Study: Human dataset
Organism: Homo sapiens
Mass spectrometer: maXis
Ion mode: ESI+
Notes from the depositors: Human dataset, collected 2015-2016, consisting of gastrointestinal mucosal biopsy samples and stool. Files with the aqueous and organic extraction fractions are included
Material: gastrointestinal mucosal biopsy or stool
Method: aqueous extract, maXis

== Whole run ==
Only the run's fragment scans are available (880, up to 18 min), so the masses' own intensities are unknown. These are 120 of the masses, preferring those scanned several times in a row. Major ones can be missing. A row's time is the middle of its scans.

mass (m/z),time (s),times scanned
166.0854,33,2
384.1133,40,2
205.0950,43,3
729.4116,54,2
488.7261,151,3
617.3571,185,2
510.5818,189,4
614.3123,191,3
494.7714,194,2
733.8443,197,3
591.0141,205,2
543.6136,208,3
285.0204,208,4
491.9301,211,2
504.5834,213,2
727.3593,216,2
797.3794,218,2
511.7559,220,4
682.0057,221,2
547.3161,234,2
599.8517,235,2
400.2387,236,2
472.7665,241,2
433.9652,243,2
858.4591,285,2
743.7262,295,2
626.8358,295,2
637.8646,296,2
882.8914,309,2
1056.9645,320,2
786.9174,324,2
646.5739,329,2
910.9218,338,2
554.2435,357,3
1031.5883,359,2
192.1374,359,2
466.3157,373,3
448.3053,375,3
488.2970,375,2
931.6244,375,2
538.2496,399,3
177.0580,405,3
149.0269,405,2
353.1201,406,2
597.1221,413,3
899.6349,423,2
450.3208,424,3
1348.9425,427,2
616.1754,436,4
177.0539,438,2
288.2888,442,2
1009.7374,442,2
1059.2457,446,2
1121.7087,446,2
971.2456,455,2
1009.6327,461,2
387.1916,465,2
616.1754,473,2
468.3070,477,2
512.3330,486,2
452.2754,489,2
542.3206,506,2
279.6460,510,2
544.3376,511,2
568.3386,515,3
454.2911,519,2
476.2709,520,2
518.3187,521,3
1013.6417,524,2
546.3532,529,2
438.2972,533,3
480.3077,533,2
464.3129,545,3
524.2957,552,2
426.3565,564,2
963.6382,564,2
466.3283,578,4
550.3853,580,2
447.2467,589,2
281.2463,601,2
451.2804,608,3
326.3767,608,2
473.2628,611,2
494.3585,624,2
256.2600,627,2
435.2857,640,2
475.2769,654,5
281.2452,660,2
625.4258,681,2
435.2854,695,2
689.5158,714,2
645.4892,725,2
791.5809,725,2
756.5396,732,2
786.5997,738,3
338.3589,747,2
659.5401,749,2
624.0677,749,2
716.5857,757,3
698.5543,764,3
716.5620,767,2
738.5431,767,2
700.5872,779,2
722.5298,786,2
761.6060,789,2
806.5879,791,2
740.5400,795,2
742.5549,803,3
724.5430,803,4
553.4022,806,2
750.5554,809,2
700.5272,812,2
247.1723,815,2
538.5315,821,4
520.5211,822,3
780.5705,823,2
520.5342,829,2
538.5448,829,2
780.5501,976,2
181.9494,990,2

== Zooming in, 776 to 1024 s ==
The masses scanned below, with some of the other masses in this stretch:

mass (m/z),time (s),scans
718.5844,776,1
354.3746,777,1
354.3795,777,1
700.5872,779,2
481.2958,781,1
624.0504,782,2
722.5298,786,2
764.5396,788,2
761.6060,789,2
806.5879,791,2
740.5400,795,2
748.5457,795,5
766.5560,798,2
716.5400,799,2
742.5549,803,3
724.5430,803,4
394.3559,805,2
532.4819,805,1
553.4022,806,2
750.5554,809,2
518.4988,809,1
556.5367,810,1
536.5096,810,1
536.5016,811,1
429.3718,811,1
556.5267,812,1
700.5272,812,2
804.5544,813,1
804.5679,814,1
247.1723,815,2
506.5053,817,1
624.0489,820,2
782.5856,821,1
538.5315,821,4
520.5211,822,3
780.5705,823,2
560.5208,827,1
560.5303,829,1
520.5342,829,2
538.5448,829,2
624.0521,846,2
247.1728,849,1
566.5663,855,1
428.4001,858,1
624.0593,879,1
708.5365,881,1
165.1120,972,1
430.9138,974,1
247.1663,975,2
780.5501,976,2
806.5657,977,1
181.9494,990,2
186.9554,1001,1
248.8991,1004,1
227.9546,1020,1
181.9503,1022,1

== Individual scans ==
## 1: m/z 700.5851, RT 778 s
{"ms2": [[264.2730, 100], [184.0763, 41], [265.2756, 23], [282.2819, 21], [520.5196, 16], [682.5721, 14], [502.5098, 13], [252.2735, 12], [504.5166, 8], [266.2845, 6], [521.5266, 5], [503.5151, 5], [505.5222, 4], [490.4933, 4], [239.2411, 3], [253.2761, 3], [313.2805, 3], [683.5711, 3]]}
Precursor loses H2O to 682.5721, C6H12O6 to 520.5196.

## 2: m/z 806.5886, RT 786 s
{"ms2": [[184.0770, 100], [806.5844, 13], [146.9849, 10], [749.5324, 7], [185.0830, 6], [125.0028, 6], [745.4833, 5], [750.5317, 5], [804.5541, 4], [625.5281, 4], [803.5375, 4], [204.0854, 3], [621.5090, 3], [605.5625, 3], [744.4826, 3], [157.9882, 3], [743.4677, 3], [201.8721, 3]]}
Best ion formula, uncertain: C43H85NO10P+.

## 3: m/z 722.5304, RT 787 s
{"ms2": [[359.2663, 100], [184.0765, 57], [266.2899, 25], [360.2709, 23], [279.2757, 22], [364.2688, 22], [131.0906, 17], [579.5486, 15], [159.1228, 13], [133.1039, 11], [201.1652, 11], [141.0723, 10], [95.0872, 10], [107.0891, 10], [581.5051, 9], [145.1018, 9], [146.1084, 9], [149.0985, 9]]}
Fragments with one fitting formula: 159.1228 C6H15N4O+.

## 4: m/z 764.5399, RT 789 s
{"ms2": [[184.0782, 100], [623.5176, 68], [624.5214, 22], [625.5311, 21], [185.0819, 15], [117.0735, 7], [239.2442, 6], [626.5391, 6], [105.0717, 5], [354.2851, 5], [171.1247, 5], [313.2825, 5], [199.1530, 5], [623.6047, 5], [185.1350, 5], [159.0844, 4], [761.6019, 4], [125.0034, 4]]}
Best ion formula, uncertain: C40H79NO10P+. This scan alone may not settle the call.

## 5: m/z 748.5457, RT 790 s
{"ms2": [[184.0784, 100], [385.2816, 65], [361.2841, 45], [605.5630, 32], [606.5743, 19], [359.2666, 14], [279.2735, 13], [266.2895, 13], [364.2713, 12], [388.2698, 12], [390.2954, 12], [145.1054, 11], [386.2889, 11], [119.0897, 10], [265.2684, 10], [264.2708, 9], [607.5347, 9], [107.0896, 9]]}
Best ion formula, uncertain: C40H79NO9P+. This scan alone may not settle the call. (p = 0.75).
Peak assignments:
- 361.2841 = C20H42O3P+
- 386.2889 = C21H40NO5+

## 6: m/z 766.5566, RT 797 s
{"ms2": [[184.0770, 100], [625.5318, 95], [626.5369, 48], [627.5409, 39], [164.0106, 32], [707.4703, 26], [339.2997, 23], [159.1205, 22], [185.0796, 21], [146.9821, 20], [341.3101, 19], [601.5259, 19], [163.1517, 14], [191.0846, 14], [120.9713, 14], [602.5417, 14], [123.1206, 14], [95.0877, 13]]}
Best ion formula, uncertain: C40H81NO10P+.

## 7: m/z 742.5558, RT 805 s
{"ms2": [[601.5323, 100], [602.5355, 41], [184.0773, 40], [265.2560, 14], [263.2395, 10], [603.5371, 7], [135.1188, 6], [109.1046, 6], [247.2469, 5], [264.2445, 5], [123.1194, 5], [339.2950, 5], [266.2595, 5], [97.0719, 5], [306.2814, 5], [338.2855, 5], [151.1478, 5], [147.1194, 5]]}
Best ion formula, uncertain: C49H76NO2S+. (p = 0.78).
Peak assignments:
- 147.1194 = C8H19S+
- 151.1478 = C11H19+
- 184.0773 = C9H14NOS+
- 338.2855 = C21H40NS+

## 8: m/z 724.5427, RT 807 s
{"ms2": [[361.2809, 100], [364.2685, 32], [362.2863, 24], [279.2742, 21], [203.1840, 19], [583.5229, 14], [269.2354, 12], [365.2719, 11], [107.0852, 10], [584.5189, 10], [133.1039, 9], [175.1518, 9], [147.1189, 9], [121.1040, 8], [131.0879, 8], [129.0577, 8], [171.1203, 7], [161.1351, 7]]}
Precursor loses C2H8NO4P to 583.5229. Fragments with one fitting formula: 107.0852 C8H11+.

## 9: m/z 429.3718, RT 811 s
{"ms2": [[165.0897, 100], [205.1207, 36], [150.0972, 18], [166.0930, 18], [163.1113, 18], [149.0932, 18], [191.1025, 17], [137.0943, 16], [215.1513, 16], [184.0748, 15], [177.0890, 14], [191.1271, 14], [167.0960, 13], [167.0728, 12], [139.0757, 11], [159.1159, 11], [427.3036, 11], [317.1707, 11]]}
The ion is C29H49O2+.

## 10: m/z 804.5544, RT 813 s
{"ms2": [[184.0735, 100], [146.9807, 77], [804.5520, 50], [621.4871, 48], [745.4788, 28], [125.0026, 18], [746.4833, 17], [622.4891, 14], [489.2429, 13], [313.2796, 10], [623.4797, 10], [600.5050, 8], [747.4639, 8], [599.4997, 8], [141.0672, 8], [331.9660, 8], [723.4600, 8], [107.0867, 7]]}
Precursor loses C3H9N to 745.4788.

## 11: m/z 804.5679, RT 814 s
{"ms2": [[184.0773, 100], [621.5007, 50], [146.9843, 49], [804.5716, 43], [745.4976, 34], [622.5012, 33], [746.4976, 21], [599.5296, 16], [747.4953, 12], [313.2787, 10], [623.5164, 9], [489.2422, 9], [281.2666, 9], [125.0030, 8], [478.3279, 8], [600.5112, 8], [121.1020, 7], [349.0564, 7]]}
Unassigned.

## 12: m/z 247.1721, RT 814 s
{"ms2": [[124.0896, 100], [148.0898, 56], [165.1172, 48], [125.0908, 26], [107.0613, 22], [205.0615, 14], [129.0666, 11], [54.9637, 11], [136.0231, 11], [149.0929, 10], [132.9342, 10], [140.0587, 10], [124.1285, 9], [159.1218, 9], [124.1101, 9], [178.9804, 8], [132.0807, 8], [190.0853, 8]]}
The ion at 124.0896 would be the monomer if this is a proton-bound dimer.

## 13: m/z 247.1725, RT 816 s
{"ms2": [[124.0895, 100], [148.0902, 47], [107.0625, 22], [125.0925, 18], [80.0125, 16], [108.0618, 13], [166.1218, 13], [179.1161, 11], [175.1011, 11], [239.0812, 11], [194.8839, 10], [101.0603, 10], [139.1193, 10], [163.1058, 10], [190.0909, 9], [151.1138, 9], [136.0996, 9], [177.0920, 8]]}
The ion at 124.0895 would be the monomer if this is a proton-bound dimer.

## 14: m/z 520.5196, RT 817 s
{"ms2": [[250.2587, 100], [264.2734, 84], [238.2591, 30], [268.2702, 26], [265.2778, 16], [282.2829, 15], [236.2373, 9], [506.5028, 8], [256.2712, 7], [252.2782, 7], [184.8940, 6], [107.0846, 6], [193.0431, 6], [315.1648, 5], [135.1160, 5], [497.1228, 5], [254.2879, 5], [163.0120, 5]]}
Fragments with one fitting formula: 135.1160 C10H15+, 107.0846 C8H11+.

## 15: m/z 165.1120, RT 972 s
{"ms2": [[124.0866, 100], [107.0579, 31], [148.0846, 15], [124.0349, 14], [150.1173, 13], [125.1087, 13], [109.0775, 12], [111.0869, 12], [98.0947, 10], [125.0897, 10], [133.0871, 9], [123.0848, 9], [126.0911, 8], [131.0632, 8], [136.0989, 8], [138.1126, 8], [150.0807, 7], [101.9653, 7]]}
Best ion formula, uncertain: C8H13N4+. This scan alone may not settle the call.

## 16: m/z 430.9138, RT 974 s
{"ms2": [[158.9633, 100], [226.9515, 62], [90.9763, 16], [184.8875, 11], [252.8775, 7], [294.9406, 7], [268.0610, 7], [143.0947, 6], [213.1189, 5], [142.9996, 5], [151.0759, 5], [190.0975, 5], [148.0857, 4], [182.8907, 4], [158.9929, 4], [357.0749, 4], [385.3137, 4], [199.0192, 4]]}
Reads as salt cluster ion. This scan alone may not settle the call. (p = 0.76)

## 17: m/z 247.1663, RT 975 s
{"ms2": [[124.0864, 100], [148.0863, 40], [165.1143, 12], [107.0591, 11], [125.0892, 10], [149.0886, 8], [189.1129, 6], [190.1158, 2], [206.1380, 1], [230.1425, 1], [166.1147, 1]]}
Best ion formula, uncertain: C12H19N6+. (p = 0.74).
Peak assignments:
- 107.0591 = C6H7N2+ loss of C6H12N4
- 124.0864 = C6H10N3+ loss of C6H9N3
- 148.0863 = C8H10N3+ loss of C4H9N3
- 189.1129 = C10H13N4+ loss of C2H6N2

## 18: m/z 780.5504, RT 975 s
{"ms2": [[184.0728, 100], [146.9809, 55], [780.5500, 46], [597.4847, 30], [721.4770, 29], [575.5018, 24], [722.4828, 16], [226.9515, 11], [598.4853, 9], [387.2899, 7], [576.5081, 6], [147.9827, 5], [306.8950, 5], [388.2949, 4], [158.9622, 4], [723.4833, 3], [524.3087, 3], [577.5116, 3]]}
Best ion formula, uncertain: C42H80NNaO8P+. (p = 0.62).
Peak assignments:
- 146.9809 = C2H5NaO4P+
- 575.5018 = C37H67O4+
- 721.4770 = C39H71NaO8P+ loss of C3H9N
- 722.4828 = C39H72NaO8P+•
- 780.5500 = precursor

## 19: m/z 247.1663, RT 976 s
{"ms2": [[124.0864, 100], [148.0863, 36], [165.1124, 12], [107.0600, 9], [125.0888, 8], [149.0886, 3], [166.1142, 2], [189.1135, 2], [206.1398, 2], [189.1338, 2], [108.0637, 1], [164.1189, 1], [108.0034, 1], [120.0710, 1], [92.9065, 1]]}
Best ion formula, uncertain: C12H19N6+. (p = 0.74).
Peak assignments:
- 107.0600 = C6H7N2+ loss of C6H12N4
- 124.0864 = C6H10N3+ loss of C6H9N3
- 148.0863 = C8H10N3+ loss of C4H9N3
- 165.1124 = C8H13N4+ loss of C4H6N2

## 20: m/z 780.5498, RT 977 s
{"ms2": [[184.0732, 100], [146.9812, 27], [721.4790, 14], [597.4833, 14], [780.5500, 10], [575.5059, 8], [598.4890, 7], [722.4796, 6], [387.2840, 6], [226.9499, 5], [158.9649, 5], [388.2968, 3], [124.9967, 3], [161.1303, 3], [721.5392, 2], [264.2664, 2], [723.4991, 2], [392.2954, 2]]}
Best ion formula, uncertain: C42H80NNaO8P+. (p = 0.62). Class: Glycerophospholipids.
Peak assignments:
- 146.9812 = C2H5NaO4P+
- 184.0732 = C5H15NO4P+
- 387.2840 = C23H40NaO3+
- 598.4890 = C33H70NNaO4P+ loss of C9H10O4
- 780.5500 = precursor

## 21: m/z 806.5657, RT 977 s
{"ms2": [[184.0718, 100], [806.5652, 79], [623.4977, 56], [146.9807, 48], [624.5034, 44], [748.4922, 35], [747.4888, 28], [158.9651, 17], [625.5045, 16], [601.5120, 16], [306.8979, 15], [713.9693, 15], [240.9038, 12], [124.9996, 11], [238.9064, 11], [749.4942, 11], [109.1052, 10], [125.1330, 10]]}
Ion C46H81NO8P+, likely [M+H]+ of C46H80NO8P; structure open. (p = 0.76). Class: Glycerophospholipids.
Peak assignments:
- 124.9996 = C2H6O4P+
- 184.0718 = C5H15NO4P+
- 747.4888 = C43H72O8P+ loss of C3H9N
- 806.5652 = precursor

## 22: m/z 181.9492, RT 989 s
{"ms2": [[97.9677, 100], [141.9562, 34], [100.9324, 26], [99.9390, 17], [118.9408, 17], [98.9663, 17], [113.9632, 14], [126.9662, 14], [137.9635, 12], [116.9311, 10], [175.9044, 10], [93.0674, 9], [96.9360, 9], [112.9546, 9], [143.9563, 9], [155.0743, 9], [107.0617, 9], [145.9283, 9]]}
Reads as inorganic or metal-containing ion. (p = 0.65)

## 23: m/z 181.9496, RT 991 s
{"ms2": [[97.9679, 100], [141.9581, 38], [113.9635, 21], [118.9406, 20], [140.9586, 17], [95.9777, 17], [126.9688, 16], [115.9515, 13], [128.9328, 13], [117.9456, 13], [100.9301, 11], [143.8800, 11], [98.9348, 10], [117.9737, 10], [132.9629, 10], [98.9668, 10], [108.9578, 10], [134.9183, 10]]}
Reads as inorganic or metal-containing ion. (p = 0.65)

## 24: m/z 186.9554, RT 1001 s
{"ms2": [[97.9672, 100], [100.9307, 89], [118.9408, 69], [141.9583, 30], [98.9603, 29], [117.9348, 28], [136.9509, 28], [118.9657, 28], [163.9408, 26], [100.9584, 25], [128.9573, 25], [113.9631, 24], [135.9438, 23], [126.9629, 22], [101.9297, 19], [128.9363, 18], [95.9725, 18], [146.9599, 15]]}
Reads as inorganic or metal-containing ion. (p = 0.65)

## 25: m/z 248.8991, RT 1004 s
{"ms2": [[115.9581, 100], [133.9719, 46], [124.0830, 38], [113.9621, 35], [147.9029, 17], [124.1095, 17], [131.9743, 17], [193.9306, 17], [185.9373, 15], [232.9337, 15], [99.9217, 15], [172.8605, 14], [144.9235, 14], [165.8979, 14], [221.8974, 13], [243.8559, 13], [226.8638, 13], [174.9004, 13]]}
Reads as inorganic or metal-containing ion. (p = 0.65)

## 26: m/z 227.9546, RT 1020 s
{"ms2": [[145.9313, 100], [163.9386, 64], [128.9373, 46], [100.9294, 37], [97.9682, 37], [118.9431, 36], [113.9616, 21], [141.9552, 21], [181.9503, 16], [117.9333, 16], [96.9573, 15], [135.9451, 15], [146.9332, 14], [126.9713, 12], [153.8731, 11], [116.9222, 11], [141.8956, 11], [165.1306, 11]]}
Reads as inorganic or metal-containing ion. (p = 0.65)

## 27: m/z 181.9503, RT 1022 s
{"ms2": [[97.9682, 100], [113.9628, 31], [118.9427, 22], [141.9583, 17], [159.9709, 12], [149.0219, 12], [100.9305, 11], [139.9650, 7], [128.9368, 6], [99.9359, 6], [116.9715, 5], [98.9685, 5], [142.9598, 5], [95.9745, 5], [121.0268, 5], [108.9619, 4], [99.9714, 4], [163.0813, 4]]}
Reads as inorganic or metal-containing ion. (p = 0.80)

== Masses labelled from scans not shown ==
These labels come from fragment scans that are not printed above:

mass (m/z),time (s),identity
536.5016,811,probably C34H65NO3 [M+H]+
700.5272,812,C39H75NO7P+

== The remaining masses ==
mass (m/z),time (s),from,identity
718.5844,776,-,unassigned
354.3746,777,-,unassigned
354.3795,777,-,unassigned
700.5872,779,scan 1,unassigned
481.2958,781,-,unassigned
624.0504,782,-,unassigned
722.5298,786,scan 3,unassigned
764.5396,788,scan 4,tentatively C40H79NO10P+
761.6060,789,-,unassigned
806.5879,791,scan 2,tentatively C43H85NO10P+
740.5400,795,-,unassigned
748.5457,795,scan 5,tentatively C40H79NO9P+
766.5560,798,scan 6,tentatively C40H81NO10P+
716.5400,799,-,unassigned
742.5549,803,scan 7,tentatively C49H76NO2S+
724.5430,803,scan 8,unassigned
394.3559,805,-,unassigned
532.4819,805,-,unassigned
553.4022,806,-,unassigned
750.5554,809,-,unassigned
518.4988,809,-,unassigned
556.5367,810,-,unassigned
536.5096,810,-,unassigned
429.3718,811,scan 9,probably C29H49O2+
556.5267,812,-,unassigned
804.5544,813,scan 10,unassigned
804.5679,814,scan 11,unassigned
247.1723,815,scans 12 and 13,unassigned
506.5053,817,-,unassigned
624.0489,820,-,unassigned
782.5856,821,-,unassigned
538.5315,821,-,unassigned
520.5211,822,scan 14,unassigned
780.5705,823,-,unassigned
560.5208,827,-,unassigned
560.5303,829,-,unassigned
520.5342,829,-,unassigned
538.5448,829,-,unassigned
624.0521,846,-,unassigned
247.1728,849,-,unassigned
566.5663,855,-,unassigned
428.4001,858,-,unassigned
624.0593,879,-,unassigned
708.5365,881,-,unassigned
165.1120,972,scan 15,tentatively C8H13N4+
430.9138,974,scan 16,probably a salt cluster ion
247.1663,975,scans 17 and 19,tentatively C12H19N6+
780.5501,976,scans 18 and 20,tentatively C42H80NNaO8P+
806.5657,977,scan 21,probably C46H80NO8P [M+H]+
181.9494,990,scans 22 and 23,probably an inorganic or metal-containing ion
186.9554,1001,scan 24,probably an inorganic or metal-containing ion
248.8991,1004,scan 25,probably an inorganic or metal-containing ion
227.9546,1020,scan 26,probably an inorganic or metal-containing ion
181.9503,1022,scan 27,probably an inorganic or metal-containing ion